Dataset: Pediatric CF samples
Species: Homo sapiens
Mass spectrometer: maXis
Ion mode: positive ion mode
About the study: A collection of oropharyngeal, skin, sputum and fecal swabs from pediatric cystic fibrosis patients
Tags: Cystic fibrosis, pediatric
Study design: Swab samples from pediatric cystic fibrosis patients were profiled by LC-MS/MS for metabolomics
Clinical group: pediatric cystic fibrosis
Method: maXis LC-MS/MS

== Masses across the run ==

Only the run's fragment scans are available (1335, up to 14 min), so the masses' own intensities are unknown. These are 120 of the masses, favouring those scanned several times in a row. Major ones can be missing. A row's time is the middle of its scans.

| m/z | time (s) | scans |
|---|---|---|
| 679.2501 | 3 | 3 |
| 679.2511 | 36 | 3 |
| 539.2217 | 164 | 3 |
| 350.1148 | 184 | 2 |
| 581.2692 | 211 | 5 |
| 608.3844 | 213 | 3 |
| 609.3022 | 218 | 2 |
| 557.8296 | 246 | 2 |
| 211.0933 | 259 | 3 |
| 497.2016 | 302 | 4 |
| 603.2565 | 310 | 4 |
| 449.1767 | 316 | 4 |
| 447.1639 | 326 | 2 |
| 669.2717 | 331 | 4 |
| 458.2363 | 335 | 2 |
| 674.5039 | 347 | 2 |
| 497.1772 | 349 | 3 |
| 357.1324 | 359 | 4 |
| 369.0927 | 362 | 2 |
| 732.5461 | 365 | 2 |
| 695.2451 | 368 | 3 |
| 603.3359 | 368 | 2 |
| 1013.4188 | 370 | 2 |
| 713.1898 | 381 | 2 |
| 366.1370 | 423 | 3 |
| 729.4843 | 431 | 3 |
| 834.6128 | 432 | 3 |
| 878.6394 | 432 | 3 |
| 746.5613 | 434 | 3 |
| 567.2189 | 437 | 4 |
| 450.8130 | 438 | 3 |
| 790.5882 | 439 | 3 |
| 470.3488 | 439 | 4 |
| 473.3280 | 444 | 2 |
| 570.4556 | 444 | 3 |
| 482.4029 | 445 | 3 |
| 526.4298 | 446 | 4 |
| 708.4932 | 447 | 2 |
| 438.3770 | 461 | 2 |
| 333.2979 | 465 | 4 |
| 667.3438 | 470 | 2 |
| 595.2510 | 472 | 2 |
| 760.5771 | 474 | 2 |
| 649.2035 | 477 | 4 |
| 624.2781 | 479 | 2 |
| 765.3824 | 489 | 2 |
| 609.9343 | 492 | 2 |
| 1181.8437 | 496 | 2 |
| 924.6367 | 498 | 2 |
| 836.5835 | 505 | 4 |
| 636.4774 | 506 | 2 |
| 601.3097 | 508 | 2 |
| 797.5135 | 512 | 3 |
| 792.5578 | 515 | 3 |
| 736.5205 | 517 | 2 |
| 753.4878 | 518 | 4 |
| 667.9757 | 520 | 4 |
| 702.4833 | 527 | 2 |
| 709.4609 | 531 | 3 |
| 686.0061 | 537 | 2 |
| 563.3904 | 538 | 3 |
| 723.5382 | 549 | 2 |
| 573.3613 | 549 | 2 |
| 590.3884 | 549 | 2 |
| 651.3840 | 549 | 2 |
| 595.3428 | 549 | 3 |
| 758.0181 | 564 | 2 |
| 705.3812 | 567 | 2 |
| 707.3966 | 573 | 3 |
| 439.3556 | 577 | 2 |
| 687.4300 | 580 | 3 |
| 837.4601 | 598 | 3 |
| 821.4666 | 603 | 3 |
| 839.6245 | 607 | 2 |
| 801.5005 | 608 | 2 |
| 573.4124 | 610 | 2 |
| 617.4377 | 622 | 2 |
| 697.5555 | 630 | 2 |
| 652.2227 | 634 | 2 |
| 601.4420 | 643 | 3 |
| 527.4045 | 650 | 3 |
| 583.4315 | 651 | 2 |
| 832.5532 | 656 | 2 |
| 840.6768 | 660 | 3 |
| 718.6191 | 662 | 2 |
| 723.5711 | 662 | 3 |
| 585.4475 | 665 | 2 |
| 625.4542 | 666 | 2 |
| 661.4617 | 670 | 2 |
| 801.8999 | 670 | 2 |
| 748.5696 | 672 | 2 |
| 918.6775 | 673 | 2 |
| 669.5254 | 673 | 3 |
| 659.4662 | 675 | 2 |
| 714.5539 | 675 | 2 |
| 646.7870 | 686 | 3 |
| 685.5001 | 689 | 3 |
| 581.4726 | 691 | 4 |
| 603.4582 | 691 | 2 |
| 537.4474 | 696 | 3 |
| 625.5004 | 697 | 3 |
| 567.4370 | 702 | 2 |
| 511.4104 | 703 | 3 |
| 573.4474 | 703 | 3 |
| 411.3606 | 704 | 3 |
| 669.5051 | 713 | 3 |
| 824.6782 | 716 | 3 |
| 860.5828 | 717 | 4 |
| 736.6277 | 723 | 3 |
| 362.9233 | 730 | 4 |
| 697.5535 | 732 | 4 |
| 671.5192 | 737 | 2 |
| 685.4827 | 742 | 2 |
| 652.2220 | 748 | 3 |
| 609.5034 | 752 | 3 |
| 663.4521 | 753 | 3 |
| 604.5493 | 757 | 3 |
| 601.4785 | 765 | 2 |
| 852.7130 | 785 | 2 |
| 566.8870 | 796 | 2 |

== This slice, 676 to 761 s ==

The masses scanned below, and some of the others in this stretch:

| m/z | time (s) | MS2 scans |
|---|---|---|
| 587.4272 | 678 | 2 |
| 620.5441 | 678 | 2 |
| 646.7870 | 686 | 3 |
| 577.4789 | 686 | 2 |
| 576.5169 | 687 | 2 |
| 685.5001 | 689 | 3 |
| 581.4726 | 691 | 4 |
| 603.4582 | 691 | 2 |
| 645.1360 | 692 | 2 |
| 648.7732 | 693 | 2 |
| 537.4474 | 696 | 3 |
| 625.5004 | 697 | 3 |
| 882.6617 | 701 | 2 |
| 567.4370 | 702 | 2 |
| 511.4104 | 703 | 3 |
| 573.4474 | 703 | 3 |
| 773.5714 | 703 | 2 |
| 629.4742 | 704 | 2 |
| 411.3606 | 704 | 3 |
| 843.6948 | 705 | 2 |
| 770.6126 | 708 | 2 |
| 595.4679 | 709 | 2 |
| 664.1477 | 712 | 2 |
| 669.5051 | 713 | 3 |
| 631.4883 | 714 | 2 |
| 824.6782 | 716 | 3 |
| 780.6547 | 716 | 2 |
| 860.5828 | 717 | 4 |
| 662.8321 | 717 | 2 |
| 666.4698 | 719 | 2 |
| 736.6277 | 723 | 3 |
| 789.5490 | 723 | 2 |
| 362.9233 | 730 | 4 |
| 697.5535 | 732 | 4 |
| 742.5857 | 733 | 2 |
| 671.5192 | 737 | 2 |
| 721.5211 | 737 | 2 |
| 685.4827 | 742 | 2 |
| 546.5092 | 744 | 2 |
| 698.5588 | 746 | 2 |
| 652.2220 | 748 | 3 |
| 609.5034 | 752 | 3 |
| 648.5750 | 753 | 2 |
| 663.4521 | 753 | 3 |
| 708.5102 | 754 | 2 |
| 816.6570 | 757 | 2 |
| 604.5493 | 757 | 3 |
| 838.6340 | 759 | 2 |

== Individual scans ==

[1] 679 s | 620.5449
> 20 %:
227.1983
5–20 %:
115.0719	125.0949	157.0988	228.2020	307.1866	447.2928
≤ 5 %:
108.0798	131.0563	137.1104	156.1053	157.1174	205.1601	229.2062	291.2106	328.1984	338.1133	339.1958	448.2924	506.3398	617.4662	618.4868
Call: Tentative composition C35H74NO7+. This scan alone may not settle the call.

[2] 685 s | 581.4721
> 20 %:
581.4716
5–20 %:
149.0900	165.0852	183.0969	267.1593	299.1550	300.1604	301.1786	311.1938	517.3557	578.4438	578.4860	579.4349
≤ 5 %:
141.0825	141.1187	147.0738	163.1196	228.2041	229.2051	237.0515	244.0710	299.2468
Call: Tentative composition C33H66NaO6+. This ion alone may not settle the call.

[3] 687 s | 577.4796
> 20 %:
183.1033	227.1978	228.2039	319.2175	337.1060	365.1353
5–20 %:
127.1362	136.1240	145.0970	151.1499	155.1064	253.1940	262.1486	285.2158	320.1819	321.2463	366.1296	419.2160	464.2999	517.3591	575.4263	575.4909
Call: Low-mass fragments fit 155.1064 C9H15O2+, 145.0970 C6H13N2O2+.

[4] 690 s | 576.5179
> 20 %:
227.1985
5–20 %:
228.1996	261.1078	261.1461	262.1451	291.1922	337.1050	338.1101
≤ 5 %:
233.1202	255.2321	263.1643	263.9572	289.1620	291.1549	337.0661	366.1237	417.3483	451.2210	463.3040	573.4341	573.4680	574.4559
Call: Composition C33H70NO6+; not identified further. This scan alone may not settle the call.

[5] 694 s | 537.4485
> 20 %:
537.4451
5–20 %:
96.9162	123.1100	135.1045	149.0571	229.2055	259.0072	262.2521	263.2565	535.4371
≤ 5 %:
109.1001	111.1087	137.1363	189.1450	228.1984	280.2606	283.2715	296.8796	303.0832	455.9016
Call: Tentative composition C31H62NaO5+. This ion alone may not settle the call.

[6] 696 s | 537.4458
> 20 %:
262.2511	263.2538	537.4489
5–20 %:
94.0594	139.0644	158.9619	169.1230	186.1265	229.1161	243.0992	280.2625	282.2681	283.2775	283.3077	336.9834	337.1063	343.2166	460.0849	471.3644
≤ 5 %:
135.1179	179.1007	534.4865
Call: Tentative composition C31H62NaO5+. This ion alone may not settle the call. Some main peaks are unassigned, so the spectrum may be mixed.

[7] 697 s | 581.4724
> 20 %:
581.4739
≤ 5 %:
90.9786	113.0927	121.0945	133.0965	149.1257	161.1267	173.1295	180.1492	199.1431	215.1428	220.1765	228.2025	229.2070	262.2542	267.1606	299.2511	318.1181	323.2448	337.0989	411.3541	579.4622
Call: Composition C33H66NaO6+; not identified further. This ion alone may not settle the call.

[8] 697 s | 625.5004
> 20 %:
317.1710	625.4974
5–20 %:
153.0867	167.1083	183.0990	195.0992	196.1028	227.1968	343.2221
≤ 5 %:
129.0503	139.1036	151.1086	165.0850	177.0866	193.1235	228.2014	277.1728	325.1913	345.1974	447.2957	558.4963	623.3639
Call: Tentative composition C35H70NaO7+. This ion alone may not settle the call.

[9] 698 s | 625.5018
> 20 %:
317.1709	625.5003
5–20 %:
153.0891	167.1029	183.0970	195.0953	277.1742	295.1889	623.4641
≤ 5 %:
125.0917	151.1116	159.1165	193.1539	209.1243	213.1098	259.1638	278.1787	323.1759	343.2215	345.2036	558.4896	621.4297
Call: Tentative composition C35H70NaO7+. This ion alone may not settle the call.

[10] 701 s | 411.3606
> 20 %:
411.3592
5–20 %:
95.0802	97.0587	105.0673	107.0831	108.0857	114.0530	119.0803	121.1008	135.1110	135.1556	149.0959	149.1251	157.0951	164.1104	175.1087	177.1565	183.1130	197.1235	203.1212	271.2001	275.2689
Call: Tentative composition C29H47O+. This scan alone may not settle the call.

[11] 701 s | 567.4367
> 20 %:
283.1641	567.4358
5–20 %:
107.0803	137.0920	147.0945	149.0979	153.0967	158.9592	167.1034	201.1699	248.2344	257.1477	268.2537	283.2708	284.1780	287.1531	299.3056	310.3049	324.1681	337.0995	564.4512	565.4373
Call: Tentative composition C37H59O4+. This scan alone may not settle the call. Some main peaks are unassigned, so the spectrum may be mixed.

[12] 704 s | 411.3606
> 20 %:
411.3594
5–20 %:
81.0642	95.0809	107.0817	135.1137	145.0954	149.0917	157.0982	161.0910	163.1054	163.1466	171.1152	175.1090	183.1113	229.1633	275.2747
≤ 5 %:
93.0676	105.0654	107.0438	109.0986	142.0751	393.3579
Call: Tentative composition C29H47O+.

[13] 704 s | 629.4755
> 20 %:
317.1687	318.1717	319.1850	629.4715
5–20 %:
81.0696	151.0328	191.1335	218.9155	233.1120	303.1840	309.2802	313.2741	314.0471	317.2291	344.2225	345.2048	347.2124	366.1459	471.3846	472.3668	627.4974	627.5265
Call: Tentative composition C39H65O6+. This scan alone may not settle the call. Some main peaks are unassigned, so the spectrum may be mixed.

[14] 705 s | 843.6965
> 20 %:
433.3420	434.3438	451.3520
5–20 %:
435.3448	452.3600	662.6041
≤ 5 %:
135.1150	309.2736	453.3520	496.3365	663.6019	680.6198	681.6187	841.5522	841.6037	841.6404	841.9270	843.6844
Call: Tentative composition C58H92NaO2+.
Peak formulas, by exact mass: m/z 433.3420 C29H46NaO+; m/z 451.3520 C29H48NaO2+; m/z 452.3600 C29H49NaO2+•

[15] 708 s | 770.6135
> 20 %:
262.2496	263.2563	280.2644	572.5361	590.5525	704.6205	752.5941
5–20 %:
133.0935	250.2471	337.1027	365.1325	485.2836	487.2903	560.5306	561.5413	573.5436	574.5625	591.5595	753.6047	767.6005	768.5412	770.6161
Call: Composition C44H84NO9+; not identified further. This scan alone may not settle the call.

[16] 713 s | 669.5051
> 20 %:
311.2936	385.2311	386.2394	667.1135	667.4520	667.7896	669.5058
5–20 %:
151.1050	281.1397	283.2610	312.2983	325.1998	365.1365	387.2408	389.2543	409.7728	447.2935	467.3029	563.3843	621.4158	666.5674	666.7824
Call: Tentative composition C42H69O6+. This scan alone may not settle the call. Some main peaks are unassigned, so the spectrum may be mixed.

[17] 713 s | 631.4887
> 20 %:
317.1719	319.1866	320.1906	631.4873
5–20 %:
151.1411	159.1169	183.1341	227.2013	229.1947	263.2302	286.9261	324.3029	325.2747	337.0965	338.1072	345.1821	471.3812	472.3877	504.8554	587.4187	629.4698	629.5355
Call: Low-mass fragments fit 159.1169 C12H15+.

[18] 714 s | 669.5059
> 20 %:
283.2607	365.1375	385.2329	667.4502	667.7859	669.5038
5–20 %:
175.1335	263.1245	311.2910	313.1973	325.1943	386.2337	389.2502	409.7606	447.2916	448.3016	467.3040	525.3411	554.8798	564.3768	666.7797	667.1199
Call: Tentative composition C42H69O6+. This scan alone may not settle the call. Some main peaks are unassigned, so the spectrum may be mixed.

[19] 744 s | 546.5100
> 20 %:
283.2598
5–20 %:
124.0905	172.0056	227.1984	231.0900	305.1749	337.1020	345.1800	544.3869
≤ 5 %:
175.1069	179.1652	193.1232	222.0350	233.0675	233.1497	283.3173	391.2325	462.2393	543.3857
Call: Tentative composition C32H68NO5+. This scan alone may not settle the call. Some main peaks are unassigned, so the spectrum may be mixed.

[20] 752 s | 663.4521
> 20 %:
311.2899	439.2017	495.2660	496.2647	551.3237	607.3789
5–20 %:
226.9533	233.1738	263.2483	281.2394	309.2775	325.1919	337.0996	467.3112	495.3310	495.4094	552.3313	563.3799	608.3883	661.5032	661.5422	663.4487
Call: Tentatively Tris(2,4-di-tert-butylphenyl)phosphate, CC(C)(C)c1ccc(OP(=O)(Oc2ccc(C(C)(C)C)cc2C(C)(C)C)Oc2ccc(C(C)(C)C)cc2C(C)(C)C)c(C(C)(C)C)c1 or a related isomer (C42H63O4P, [M+H]+).

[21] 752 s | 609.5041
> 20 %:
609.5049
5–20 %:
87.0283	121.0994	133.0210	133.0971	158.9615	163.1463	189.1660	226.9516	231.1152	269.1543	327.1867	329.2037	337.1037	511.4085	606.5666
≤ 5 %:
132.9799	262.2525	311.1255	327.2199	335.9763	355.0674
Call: Tentative composition C37H69O6+. This scan alone may not settle the call.

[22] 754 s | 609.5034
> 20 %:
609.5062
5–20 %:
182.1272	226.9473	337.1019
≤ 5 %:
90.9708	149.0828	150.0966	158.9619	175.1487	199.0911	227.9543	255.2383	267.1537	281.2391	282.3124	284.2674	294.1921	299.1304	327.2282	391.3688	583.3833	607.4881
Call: Tentative composition C37H69O6+. This scan alone may not settle the call.

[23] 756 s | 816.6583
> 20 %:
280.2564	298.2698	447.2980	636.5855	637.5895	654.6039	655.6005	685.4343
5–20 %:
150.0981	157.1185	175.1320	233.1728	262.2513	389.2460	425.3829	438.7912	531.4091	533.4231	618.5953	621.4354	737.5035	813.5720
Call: A weak lead: HexCer 40:1;O4, C46H89NO10, [M+H]+. This scan alone may not settle the call.
Peak formulas, by exact mass: m/z 175.1320 C9H19O3+; m/z 233.1728 C12H25O4+; m/z 262.2513 C18H32N+; m/z 389.2460 C27H33O2+; m/z 447.2980 C26H41NO5+•; m/z 618.5953 C44H76N+; m/z 636.5855 C44H76O2+•; m/z 654.6039 C40H80NO5+ (loss of C6H10O5); m/z 655.6005 C44H79O3+

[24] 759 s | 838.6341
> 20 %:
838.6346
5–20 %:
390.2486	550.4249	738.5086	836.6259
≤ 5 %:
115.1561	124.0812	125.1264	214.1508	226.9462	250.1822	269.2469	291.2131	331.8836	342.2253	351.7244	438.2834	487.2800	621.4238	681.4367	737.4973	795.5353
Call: Tentative composition C46H89NNaO10+. This ion alone may not settle the call.

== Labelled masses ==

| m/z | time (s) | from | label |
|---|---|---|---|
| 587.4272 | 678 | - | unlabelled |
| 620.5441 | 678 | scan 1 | tentatively C35H74NO7+, in a PEG-type series, so probably a contaminant |
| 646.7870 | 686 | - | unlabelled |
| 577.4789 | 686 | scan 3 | unlabelled |
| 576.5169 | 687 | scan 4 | probably C33H70NO6+, in a PEG-type series, so probably a contaminant |
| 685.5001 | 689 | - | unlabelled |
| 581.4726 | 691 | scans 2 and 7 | tentatively C33H66NaO6+ |
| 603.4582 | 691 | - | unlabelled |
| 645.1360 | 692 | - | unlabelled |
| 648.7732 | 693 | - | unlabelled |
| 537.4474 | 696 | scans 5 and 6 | tentatively C31H62NaO5+ |
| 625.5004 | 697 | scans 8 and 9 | tentatively C35H70NaO7+ |
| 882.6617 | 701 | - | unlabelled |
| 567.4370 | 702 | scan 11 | tentatively C37H59O4+ (the spectrum may be mixed) |
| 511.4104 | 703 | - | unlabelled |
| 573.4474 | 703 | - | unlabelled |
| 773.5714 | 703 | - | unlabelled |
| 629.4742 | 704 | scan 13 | tentatively C39H65O6+ (the spectrum may be mixed) |
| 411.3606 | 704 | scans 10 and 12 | tentatively C29H47O+ |
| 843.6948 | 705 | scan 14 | tentatively C58H92NaO2+ |
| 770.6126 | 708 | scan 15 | probably C44H84NO9+ |
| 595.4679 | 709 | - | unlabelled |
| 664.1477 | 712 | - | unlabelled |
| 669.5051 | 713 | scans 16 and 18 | tentatively C42H69O6+ (the spectrum may be mixed) |
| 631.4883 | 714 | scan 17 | unlabelled |
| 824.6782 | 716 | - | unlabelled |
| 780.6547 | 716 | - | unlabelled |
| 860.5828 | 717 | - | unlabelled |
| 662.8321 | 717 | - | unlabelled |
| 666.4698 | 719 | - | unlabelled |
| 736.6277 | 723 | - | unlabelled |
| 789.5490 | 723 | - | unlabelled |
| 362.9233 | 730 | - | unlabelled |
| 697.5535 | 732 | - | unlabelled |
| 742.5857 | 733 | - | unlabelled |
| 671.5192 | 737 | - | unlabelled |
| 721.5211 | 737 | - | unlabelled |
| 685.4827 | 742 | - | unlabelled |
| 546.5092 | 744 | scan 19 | tentatively C32H68NO5+ (the spectrum may be mixed) |
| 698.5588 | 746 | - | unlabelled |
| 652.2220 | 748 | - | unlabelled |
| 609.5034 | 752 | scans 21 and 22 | tentatively C37H69O6+ |
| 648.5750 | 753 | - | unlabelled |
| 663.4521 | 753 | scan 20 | tentatively Tris(2,4-di-tert-butylphenyl)phosphate or an isomer, C42H63O4P [M+H]+, usually a lab contaminant |
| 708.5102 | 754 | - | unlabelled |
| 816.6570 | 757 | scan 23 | tentatively HexCer 40:1;O4, C46H89NO10 [M+H]+ |
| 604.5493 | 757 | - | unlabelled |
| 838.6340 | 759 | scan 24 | tentatively C46H89NNaO10+ |